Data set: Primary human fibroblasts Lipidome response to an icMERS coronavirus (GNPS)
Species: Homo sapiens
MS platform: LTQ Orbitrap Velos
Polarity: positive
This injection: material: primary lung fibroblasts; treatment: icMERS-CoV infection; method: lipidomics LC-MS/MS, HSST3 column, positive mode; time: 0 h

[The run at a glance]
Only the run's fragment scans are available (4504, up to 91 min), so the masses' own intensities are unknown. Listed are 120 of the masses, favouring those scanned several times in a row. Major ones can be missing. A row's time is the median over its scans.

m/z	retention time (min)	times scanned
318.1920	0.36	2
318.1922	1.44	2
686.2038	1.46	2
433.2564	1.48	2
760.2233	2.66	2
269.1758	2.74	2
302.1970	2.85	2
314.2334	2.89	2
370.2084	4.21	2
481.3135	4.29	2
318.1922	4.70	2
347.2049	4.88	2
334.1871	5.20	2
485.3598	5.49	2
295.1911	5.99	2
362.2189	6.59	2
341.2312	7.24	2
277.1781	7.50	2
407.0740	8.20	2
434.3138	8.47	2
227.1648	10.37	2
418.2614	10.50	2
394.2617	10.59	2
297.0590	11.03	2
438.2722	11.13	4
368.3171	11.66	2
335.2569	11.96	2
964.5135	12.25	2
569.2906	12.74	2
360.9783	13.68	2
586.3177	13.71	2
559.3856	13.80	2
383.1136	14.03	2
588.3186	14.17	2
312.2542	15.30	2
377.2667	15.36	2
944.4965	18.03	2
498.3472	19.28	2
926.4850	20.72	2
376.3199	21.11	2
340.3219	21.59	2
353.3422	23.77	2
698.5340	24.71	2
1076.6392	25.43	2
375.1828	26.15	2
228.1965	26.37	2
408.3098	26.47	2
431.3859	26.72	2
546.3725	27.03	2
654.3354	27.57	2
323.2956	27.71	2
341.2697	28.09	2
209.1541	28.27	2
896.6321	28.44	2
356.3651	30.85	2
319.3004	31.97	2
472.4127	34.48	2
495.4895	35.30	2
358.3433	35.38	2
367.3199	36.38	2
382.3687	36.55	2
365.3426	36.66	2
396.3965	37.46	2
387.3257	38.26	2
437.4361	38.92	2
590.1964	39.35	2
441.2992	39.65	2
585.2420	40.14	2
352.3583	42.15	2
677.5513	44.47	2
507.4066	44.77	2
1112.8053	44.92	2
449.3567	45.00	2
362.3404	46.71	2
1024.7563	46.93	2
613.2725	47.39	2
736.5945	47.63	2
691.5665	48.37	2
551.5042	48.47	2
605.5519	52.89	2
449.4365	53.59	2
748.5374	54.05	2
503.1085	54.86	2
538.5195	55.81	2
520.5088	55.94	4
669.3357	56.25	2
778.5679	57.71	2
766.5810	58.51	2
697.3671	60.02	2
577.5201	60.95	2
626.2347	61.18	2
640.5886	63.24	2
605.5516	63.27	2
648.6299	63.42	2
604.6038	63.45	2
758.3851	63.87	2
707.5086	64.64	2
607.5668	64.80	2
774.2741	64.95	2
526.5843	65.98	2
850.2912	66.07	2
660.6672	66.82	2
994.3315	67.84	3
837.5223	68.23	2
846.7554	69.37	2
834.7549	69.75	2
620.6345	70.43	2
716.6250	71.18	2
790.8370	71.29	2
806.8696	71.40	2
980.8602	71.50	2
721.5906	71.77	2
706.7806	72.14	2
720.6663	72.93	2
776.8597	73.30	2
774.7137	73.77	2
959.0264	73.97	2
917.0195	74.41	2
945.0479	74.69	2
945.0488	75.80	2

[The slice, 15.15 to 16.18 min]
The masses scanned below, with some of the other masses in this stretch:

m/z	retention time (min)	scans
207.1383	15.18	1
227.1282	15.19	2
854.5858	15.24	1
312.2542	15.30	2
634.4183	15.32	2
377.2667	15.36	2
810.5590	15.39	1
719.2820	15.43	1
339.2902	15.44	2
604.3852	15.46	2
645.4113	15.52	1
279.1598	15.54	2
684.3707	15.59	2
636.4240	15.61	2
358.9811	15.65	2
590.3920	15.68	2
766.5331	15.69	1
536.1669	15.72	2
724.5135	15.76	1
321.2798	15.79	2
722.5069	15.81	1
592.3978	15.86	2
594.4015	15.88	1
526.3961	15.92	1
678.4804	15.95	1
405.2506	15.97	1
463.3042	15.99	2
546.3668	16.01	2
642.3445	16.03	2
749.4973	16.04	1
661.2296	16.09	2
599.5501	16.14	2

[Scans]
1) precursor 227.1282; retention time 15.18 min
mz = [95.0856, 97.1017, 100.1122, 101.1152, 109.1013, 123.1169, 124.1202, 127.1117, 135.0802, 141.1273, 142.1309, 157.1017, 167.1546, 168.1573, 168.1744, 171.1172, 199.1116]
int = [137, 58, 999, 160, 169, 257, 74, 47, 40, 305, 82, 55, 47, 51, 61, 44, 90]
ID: Tentative composition C12H19O4+. The call may need more than this one scan.

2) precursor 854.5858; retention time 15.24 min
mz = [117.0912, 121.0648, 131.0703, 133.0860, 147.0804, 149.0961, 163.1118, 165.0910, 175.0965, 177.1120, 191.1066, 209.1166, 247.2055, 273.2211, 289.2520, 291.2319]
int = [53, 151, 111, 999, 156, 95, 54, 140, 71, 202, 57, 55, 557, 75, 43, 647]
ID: Tentatively CCCCCCCCCc1ccc(OCCOCCOCCOCCOCCOCCOCCOCCOCCOCCOCCOCCOCCOCCO)cc1 or a related isomer (C43H80O15, [M+NH4]+). Estimated probability 0.52. Class: Phenol ethers.
Chance of each structure for C43H80O15 [M+NH4]+: 15% CCCCCCCCCc1ccc(OCCOCCOCCOCCOCCOCCOCCOCCOCCOCCOCCOCCOCCOCCO)cc1 | 4% CCC(C)CCC(CC)c1ccc(OCCOCCOCCOCCOCCOCCOCCOCCOCCOCCOCCOCCOCCOCCO)cc1 | 3% CCCCCCC(C)(C)c1ccc(OCCOCCOCCOCCOCCOCCOCCOCCOCCOCCOCCOCCOCCOCCO)cc1 | 78% other
Assigned peaks: 291.2319 = C19H31O2+ | 289.2520 = C20H33O+ | 273.2211 = C19H29O+ | 247.2055 = C17H27O+ | 209.1166 = C12H17O3+ | 191.1066 = C12H15O2+ | 177.1120 = C8H17O4+ | 175.0965 = C8H15O4+ | 165.0910 = C10H13O2+ | 163.1118 = C11H15O+ | 149.0961 = C10H13O+ | 147.0804 = C10H11O+ | 133.0860 = C6H13O3+ | 131.0703 = C6H11O3+ | 121.0648 = C8H9O+ | 117.0912 = C6H13O2+

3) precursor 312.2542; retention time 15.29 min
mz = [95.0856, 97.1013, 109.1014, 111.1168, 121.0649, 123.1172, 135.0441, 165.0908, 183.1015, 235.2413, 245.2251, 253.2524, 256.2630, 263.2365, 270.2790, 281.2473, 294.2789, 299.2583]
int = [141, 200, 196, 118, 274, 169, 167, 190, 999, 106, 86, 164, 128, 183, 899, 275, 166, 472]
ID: Tentative composition C18H34NO3+. A better scan would help confirm this. Estimated probability 0.72.
Chance of each structure for C18H30O3 [M+NH4]+: 11% OPC-8, CCC=CCC1C(=O)CCC1CCCCCCCC(=O)O | 89% other
Assigned peaks: 256.2630 = C16H34NO+ | 253.2524 = C17H33O+ | 235.2413 = C17H31+ | 183.1015 = C10H15O3+ | 165.0908 = C10H13O2+ | 135.0441 = C8H7O2+ | 123.1172 = C9H15+ | 121.0649 = C8H9O+ | 111.1168 = C8H15+ | 109.1014 = C8H13+ | 97.1013 = C7H13+ | 95.0856 = C7H11+

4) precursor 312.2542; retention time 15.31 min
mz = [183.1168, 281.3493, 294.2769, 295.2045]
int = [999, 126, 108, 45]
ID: Tentative composition C18H34NO3+. A better scan would help confirm this. Much of the strong signal is not assigned to this ion.

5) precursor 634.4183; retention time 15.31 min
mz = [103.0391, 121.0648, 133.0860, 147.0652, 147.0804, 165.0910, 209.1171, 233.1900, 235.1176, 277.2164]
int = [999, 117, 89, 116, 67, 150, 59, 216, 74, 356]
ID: Ion C32H60NO11+, likely [M+NH4]+ of C32H56O11; structure open. Estimated probability 0.92.
Chance of each structure for C32H56O11 [M+NH4]+: 16% CC(C)(C)CC(C)(C)c1ccc(OCCOCCOCCOCCOCCOCCOCCOCCOCC(=O)O)cc1 (in silico) | 7% CCCCCCCCc1ccc(OCCOCCOCCOCCOCCOCCOCCOCCOCC(=O)O)cc1 | 4% CCCCCCCCc1ccccc1OCCOCCOCCOCCOCCOCCOCCOCCOCC(=O)O | 73% other
Assigned peaks: 277.2164 = C18H29O2+ | 235.1176 = C10H19O6+ | 233.1900 = C16H25O+ | 209.1171 = C12H17O3+ | 165.0910 = C10H13O2+ | 147.0804 = C10H11O+ | 147.0652 = C6H11O4+ | 133.0860 = C6H13O3+ | 121.0648 = C8H9O+ | 103.0391 = C4H7O3+

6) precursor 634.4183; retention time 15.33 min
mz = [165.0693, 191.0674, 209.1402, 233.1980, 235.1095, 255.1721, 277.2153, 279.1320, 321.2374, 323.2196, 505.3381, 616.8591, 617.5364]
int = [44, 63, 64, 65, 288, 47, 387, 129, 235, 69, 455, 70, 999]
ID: The ion is C32H60NO11+. A better scan would help confirm this.

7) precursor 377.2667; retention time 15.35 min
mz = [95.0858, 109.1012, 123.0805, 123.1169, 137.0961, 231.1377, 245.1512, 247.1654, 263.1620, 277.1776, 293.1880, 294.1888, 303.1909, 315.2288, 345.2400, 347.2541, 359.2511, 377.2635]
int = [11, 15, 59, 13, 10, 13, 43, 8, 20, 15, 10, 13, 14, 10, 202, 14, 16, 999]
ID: Mass differences fit CH4O to 345.2400. Low-mass fragments fit 123.1169 C9H15+, 109.1012 C8H13+, 95.0858 C7H11+. Tentative formulas, best first: C18H37N2O6+ 0.09.

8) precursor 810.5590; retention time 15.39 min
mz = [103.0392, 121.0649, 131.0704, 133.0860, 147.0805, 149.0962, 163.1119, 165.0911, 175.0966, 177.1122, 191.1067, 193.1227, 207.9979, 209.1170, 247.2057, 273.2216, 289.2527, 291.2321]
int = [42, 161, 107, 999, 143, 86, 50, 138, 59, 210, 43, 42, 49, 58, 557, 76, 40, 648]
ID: Tentatively CCCCCCCCCc1ccc(OCCOCCOCCOCCOCCOCCOCCOCCOCCOCCOCCOCCOCCO)cc1 or a related isomer (C41H76O14, [M+NH4]+). Estimated probability 0.53. Class: Phenol ethers.
Chance of each structure for C41H76O14 [M+NH4]+: 28% CCCCCCCCCc1ccc(OCCOCCOCCOCCOCCOCCOCCOCCOCCOCCOCCOCCOCCO)cc1 | 6% CCC(C)CCC(CC)c1ccc(OCCOCCOCCOCCOCCOCCOCCOCCOCCOCCOCCOCCOCCO)cc1 | 5% CCCCCCC(C)(C)c1ccc(OCCOCCOCCOCCOCCOCCOCCOCCOCCOCCOCCOCCOCCO)cc1 | 4% CCCCCC(C)(CC)c1ccc(OCCOCCOCCOCCOCCOCCOCCOCCOCCOCCOCCOCCOCCO)cc1 | 57% other
Assigned peaks: 291.2321 = C19H31O2+ | 289.2527 = C20H33O+ | 273.2216 = C19H29O+ | 247.2057 = C17H27O+ | 209.1170 = C12H17O3+ | 193.1227 = C12H17O2+ | 191.1067 = C12H15O2+ | 177.1122 = C8H17O4+ | 175.0966 = C8H15O4+ | 165.0911 = C10H13O2+ | 163.1119 = C11H15O+ | 149.0962 = C10H13O+ | 147.0805 = C10H11O+ | 133.0860 = C6H13O3+ | 131.0704 = C6H11O3+ | 121.0649 = C8H9O+ | 103.0392 = C4H7O3+

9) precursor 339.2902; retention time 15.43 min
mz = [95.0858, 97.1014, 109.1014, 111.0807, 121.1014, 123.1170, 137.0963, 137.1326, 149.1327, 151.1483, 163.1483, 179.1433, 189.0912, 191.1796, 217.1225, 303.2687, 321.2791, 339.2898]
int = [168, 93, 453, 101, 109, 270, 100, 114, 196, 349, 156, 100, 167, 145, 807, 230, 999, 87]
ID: The ion is C21H39O3+. Estimated probability 0.99.
Assigned peaks: 339.2898 = C21H39O3+ precursor | 321.2791 = C21H37O2+ | 303.2687 = C21H35O+ | 191.1796 = C14H23+ | 179.1433 = C12H19O+ | 163.1483 = C12H19+ | 151.1483 = C11H19+ | 149.1327 = C11H17+ | 137.1326 = C10H17+ | 137.0963 = C9H13O+ | 123.1170 = C9H15+ | 121.1014 = C9H13+ | 111.0807 = C7H11O+ | 109.1014 = C8H13+ | 97.1014 = C7H13+ | 95.0858 = C7H11+

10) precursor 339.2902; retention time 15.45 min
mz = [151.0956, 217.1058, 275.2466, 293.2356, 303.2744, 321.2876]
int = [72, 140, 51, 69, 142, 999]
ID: Tentative composition C21H39O3+. A better scan would help confirm this. Much of the strong signal is not assigned to this ion.

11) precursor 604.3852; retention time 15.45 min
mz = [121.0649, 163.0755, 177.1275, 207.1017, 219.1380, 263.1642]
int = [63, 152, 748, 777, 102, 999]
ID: Cc1cc(CCC(=O)OCCOCCOCCOC(=O)CCc2cc(C)c(O)c(C(C)(C)C)c2)cc(C(C)(C)C)c1O or a close isomer (C34H50O8, [M+NH4]+). Estimated probability 0.92. Class: Benzene and substituted derivatives.
Chance of each structure for C34H50O8 [M+NH4]+: 47% Cc1cc(CCC(=O)OCCOCCOCCOC(=O)CCc2cc(C)c(O)c(C(C)(C)C)c2)cc(C(C)(C)C)c1O | 53% other
Assigned peaks: 263.1642 = C16H23O3+ | 219.1380 = C14H19O2+ | 207.1017 = C12H15O3+ | 177.1275 = C12H17O+ | 163.0755 = C10H11O2+ | 121.0649 = C8H9O+

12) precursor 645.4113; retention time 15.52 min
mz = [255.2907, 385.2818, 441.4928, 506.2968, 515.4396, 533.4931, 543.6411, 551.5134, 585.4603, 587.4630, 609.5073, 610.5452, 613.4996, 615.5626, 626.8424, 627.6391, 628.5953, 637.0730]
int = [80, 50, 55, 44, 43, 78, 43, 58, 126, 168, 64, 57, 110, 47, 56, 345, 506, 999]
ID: Tentative composition C36H57N2O8+. Another ion of the same compound would help confirm this. Much of the strong signal is not assigned to this ion.

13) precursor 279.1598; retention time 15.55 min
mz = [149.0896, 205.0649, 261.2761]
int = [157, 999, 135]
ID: The ion is C16H23O4+. A better scan would help confirm this. Much of the strong signal is not assigned to this ion.

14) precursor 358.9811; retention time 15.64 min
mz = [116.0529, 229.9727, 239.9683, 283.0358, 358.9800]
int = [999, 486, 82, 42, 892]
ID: Likely aluminium adduct ion: AlC15H8O7S+. Estimated probability 0.62.

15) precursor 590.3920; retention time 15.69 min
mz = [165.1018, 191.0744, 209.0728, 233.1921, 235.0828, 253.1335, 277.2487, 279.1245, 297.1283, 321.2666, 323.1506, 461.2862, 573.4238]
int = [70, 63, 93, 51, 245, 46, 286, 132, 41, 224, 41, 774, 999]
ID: The ion is C30H56NO10+. A better scan would help confirm this.

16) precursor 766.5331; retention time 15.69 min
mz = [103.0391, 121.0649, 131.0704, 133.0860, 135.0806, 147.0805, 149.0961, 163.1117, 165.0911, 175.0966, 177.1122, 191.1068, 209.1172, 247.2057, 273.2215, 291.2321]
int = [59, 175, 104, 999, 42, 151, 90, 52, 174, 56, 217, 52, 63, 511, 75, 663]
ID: Tentatively CCCCCCCCCc1ccc(OCCOCCOCCOCCOCCOCCOCCOCCOCCOCCOCCOCCO)cc1 or a related isomer (C39H72O13, [M+NH4]+). Estimated probability 0.53. Class: Phenol ethers.
Chance of each structure for C39H72O13 [M+NH4]+: 25% CCCCCCCCCc1ccc(OCCOCCOCCOCCOCCOCCOCCOCCOCCOCCOCCOCCO)cc1 | 4% CCC(C)CCC(CC)c1ccc(OCCOCCOCCOCCOCCOCCOCCOCCOCCOCCOCCOCCO)cc1 | 3% CCCCCCC(C)(C)c1ccc(OCCOCCOCCOCCOCCOCCOCCOCCOCCOCCOCCOCCO)cc1 | 68% other
Assigned peaks: 291.2321 = C19H31O2+ | 273.2215 = C19H29O+ | 247.2057 = C17H27O+ | 209.1172 = C12H17O3+ | 191.1068 = C12H15O2+ | 177.1122 = C8H17O4+ | 175.0966 = C8H15O4+ | 165.0911 = C10H13O2+ | 163.1117 = C11H15O+ | 149.0961 = C10H13O+ | 147.0805 = C10H11O+ | 135.0806 = C9H11O+ | 133.0860 = C6H13O3+ | 131.0704 = C6H11O3+ | 121.0649 = C8H9O+ | 103.0391 = C4H7O3+

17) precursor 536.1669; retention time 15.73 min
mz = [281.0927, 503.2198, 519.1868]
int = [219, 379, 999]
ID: Reads as siloxane background ion. A better scan would help confirm this. Estimated probability 0.93.

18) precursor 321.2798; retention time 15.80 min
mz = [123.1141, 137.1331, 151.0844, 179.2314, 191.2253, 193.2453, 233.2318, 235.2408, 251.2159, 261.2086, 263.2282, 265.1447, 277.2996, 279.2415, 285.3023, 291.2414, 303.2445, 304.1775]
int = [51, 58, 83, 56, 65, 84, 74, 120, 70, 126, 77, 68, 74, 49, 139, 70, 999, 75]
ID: The ion is C21H37O2+. A better scan would help confirm this. Much of the strong signal is not assigned to this ion.

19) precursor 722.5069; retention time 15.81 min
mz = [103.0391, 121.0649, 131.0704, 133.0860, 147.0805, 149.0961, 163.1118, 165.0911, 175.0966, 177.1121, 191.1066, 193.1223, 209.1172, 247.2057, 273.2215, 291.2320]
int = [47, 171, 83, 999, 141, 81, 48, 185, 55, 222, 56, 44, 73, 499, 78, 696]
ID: Tentatively CCCCCCCCCc1ccc(OCCOCCOCCOCCOCCOCCOCCOCCOCCOCCOCCO)cc1 or a related isomer (C37H68O12, [M+NH4]+). Estimated probability 0.53. Class: Phenol ethers.
Chance of each structure for C37H68O12 [M+NH4]+: 28% CCCCCCCCCc1ccc(OCCOCCOCCOCCOCCOCCOCCOCCOCCOCCOCCO)cc1 | 5% CCCCCCC(C)(C)c1ccc(OCCOCCOCCOCCOCCOCCOCCOCCOCCOCCOCCO)cc1 | 5% CCC(C)CCC(CC)c1ccc(OCCOCCOCCOCCOCCOCCOCCOCCOCCOCCOCCO)cc1 | 4% CCCCCC(C)(CC)c1ccc(OCCOCCOCCOCCOCCOCCOCCOCCOCCOCCOCCO)cc1 | 58% other
Assigned peaks: 291.2320 = C19H31O2+ | 273.2215 = C19H29O+ | 247.2057 = C17H27O+ | 209.1172 = C12H17O3+ | 193.1223 = C12H17O2+ | 191.1066 = C12H15O2+ | 177.1121 = C8H17O4+ | 175.0966 = C8H15O4+ | 165.0911 = C10H13O2+ | 163.1118 = C11H15O+ | 149.0961 = C10H13O+ | 147.0805 = C10H11O+ | 133.0860 = C6H13O3+ | 131.0704 = C6H11O3+ | 121.0649 = C8H9O+ | 103.0391 = C4H7O3+

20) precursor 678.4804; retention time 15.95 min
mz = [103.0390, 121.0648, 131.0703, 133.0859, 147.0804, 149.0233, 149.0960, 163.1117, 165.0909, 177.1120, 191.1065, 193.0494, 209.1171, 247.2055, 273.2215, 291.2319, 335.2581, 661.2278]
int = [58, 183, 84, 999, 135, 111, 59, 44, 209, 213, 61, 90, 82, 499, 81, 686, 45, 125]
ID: Tentatively CCCCCCCCCc1ccc(OCCOCCOCCOCCOCCOCCOCCOCCOCCOCCO)cc1 or a related isomer (C35H64O11, [M+NH4]+). Estimated probability 0.52. Class: Phenol ethers.
Chance of each structure for C35H64O11 [M+NH4]+: 22% CCCCCCCCCc1ccc(OCCOCCOCCOCCOCCOCCOCCOCCOCCOCCO)cc1 | 6% CC(C)CC(C)CC(C)c1ccc(OCCOCCOCCOCCOCCOCCOCCOCCOCCOCCO)cc1 | 6% CCC(C)CCC(CC)c1ccc(OCCOCCOCCOCCOCCOCCOCCOCCOCCOCCO)cc1 | 4% CCCCCCC(C)(C)c1ccc(OCCOCCOCCOCCOCCOCCOCCOCCOCCOCCO)cc1 | 3% CC(C)CCCCCCc1ccc(OCCOCCOCCOCCOCCOCCOCCOCCOCCOCCO)cc1 | 59% other
Assigned peaks: 335.2581 = C21H35O3+ | 291.2319 = C19H31O2+ | 273.2215 = C19H29O+ | 247.2055 = C17H27O+ | 209.1171 = C12H17O3+ | 193.0494 = C10H9O4+ | 191.1065 = C12H15O2+ | 177.1120 = C8H17O4+ | 165.0909 = C10H13O2+ | 163.1117 = C11H15O+ | 149.0960 = C10H13O+ | 149.0233 = C8H5O3+ | 147.0804 = C10H11O+ | 133.0859 = C6H13O3+ | 131.0703 = C6H11O3+ | 121.0648 = C8H9O+ | 103.0390 = C4H7O3+

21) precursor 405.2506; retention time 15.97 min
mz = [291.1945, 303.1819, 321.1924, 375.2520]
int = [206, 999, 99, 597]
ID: Tentative formulas, best first: C21H33N4O4+ 0.17.

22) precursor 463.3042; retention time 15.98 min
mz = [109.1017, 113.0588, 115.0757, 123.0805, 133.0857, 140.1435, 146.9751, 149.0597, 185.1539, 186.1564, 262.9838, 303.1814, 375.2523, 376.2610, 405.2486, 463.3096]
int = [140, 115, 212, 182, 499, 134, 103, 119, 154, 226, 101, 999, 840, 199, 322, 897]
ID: Low-mass fragments fit 140.1435 C9H18N+, 115.0757 C6H11O2+, 109.1017 C8H13+.

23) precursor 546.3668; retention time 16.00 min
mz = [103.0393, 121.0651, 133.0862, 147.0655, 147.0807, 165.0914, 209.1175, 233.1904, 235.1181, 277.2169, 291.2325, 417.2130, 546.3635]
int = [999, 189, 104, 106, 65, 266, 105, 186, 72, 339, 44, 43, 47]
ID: Ion C28H52NO9+, likely [M+NH4]+ of C28H48O9; structure open. Estimated probability 0.99.
Chance of each structure for C28H48O9 [M+NH4]+: 21% CC(C)(C)CC(C)(C)c1ccc(OCCOCCOCCOCCOCCOCCOCC(=O)O)cc1 (in silico) | 79% other
Assigned peaks: 546.3635 = C28H52NO9+ precursor | 417.2130 = C20H33O9+ | 291.2325 = C19H31O2+ | 277.2169 = C18H29O2+ | 235.1181 = C10H19O6+ | 233.1904 = C16H25O+ | 209.1175 = C12H17O3+ | 165.0914 = C10H13O2+ | 147.0807 = C10H11O+ | 147.0655 = C6H11O4+ | 133.0862 = C6H13O3+ | 121.0651 = C8H9O+ | 103.0393 = C4H7O3+

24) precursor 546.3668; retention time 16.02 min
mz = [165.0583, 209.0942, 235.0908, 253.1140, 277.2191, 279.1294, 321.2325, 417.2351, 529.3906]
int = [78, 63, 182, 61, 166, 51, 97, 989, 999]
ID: The ion is C28H52NO9+. A better scan would help confirm this. Much of the strong signal is not assigned to this ion.

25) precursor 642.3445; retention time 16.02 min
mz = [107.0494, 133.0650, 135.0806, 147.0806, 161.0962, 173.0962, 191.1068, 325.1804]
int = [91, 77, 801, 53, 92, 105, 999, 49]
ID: Ion C39H48NO7+, likely [M+NH4]+ of C39H44O7; structure open. Estimated probability 0.97. Class: Benzene and substituted derivatives.
Chance of each structure for C39H44O7 [M+NH4]+: 58% CC(C)(c1ccc(OCC(O)COc2ccc(C(C)(C)c3ccc(OCC4CO4)cc3)cc2)cc1)c1ccc(OCC2CO2)cc1 | 42% other
Assigned peaks: 325.1804 = C21H25O3+ | 191.1068 = C12H15O2+ | 173.0962 = C12H13O+ | 161.0962 = C11H13O+ | 147.0806 = C10H11O+ | 135.0806 = C9H11O+ | 133.0650 = C9H9O+ | 107.0494 = C7H7O+

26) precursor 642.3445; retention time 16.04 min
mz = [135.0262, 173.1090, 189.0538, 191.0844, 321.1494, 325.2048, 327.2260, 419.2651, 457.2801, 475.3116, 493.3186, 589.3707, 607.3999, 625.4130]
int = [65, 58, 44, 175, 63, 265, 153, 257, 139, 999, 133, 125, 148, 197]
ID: The ion is C39H48NO7+. Estimated probability 0.95. Class: Benzene and substituted derivatives. A better scan would help confirm this.
Assigned peaks: 475.3116 = C31H41NO3+• | 457.2801 = C27H39NO5+• | 419.2651 = C24H37NO5+• | 325.2048 = C21H27NO2+• | 321.1494 = C21H21O3+ | 189.0538 = C11H9O3+

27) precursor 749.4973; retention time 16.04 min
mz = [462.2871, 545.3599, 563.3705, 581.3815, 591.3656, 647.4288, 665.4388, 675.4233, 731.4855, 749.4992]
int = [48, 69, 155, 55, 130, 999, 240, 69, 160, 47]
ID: Mass differences fit H2O to 731.4855. Tentative formulas, best first: C41H69N2O10+ 0.34.

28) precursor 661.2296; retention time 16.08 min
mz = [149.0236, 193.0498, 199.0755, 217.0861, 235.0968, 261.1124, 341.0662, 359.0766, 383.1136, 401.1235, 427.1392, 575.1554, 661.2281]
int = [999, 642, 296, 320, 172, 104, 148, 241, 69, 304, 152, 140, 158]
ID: Tentative composition C36H37O12+. Estimated probability 0.72.
Chance of each structure for C36H36O12 [M+H]+: 15% CC1(C)COC(=O)c2ccccc2C(=O)OCCOC(=O)c2ccccc2C(=O)OCC(C)(C)COC(=O)c2ccccc2C(=O)OC1 (in silico) | 85% other
Assigned peaks: 661.2281 = C36H37O12+ precursor | 575.1554 = C31H27O11+ | 427.1392 = C23H23O8+ | 401.1235 = C21H21O8+ | 383.1136 = C21H19O7+ | 359.0766 = C18H15O8+ | 341.0662 = C18H13O7+ | 261.1124 = C15H17O4+ | 235.0968 = C13H15O4+ | 217.0861 = C13H13O3+ | 199.0755 = C13H11O2+ | 193.0498 = C10H9O4+ | 149.0236 = C8H5O3+

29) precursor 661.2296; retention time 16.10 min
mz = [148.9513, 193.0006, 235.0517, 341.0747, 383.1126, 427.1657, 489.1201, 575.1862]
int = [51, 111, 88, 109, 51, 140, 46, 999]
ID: Tentative composition C36H37O12+. A better scan would help confirm this.

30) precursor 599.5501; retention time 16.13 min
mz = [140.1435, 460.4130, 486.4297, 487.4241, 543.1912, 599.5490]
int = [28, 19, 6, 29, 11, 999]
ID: Ion C35H67N8+, likely [M+H]+ of C35H66N8; structure open. Estimated probability 0.86. Class: Organonitrogen compounds.
Chance of each structure for C35H66N8 [M+H]+: 25% CC(C)(C)CC(C)(C)Nc1nc2nc(n1)N(C1CC(C)(C)NC(C)(C)C1)CCCCCCN2C1CC(C)(C)NC(C)(C)C1 | 6% Cc1nc(NC2CCCCC2)nc(N(CCCCCCN(C)C2CC(C)(C)NC(C)(C)C2)C2CC(C)(C)NC(C)(C)C2)n1 | 69% other
Assigned peaks: 599.5490 = C35H67N8+ precursor | 487.4241 = C27H51N8+ | 486.4297 = C28H52N7+ | 460.4130 = C26H50N7+ | 140.1435 = C9H18N+

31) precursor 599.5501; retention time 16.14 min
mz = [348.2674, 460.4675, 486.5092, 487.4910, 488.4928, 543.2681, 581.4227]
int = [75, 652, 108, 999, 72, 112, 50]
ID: The ion is C35H67N8+. A better scan would help confirm this. Much of the strong signal is not assigned to this ion.

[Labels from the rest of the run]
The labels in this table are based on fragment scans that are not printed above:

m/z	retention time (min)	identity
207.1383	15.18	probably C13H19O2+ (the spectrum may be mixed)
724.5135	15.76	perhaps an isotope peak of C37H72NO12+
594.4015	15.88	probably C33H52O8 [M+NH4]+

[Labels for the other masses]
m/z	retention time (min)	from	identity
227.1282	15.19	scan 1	tentatively C12H19O4+
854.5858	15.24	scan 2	tentatively CCCCCCCCCc1ccc(OCCOCCOCCOCCOCCOCCOCCOCCOCCOCCOCCOCCOCCOCCO)cc1 or an isomer, C43H80O15 [M+NH4]+, usually a lab contaminant
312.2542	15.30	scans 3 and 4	tentatively C18H34NO3+
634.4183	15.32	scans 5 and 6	probably C32H56O11 [M+NH4]+, in a PEG-type series, so probably a contaminant
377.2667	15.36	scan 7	unknown
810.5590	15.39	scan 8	tentatively CCCCCCCCCc1ccc(OCCOCCOCCOCCOCCOCCOCCOCCOCCOCCOCCOCCOCCO)cc1 or an isomer, C41H76O14 [M+NH4]+, usually a lab contaminant
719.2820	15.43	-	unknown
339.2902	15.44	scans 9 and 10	C21H39O3+
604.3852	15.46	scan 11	Cc1cc(CCC(=O)OCCOCCOCCOC(=O)CCc2cc(C)c(O)c(C(C)(C)C)c2)cc(C(C)(C)C)c1O or an isomer, C34H50O8 [M+NH4]+, usually a lab contaminant
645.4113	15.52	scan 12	tentatively C36H57N2O8+ (the spectrum may be mixed)
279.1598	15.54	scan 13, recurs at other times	probably C16H23O4+ (the spectrum may be mixed) (perhaps background, or a peak's tail)
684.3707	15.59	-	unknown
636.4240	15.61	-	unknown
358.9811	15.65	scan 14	probably an aluminium adduct ion
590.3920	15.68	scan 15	probably C30H56NO10+, in a PEG-type series, so probably a contaminant
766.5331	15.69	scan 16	tentatively CCCCCCCCCc1ccc(OCCOCCOCCOCCOCCOCCOCCOCCOCCOCCOCCOCCO)cc1 or an isomer, C39H72O13 [M+NH4]+, usually a lab contaminant
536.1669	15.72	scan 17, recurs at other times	probably a siloxane background ion (perhaps background, or a peak's tail)
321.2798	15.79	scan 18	probably C21H37O2+ (the spectrum may be mixed)
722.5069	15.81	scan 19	tentatively CCCCCCCCCc1ccc(OCCOCCOCCOCCOCCOCCOCCOCCOCCOCCOCCO)cc1 or an isomer, C37H68O12 [M+NH4]+, usually a lab contaminant
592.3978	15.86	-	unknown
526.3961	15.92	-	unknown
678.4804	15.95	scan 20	tentatively CCCCCCCCCc1ccc(OCCOCCOCCOCCOCCOCCOCCOCCOCCOCCO)cc1 or an isomer, C35H64O11 [M+NH4]+, usually a lab contaminant
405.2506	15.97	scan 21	unknown
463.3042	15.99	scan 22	unknown
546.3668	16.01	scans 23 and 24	probably C28H48O9 [M+NH4]+, in a PEG-type series, so probably a contaminant
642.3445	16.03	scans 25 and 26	probably C39H44O7 [M+NH4]+
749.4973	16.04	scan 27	unknown
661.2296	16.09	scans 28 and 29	tentatively C36H37O12+
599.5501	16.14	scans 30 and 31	probably C35H66N8 [M+H]+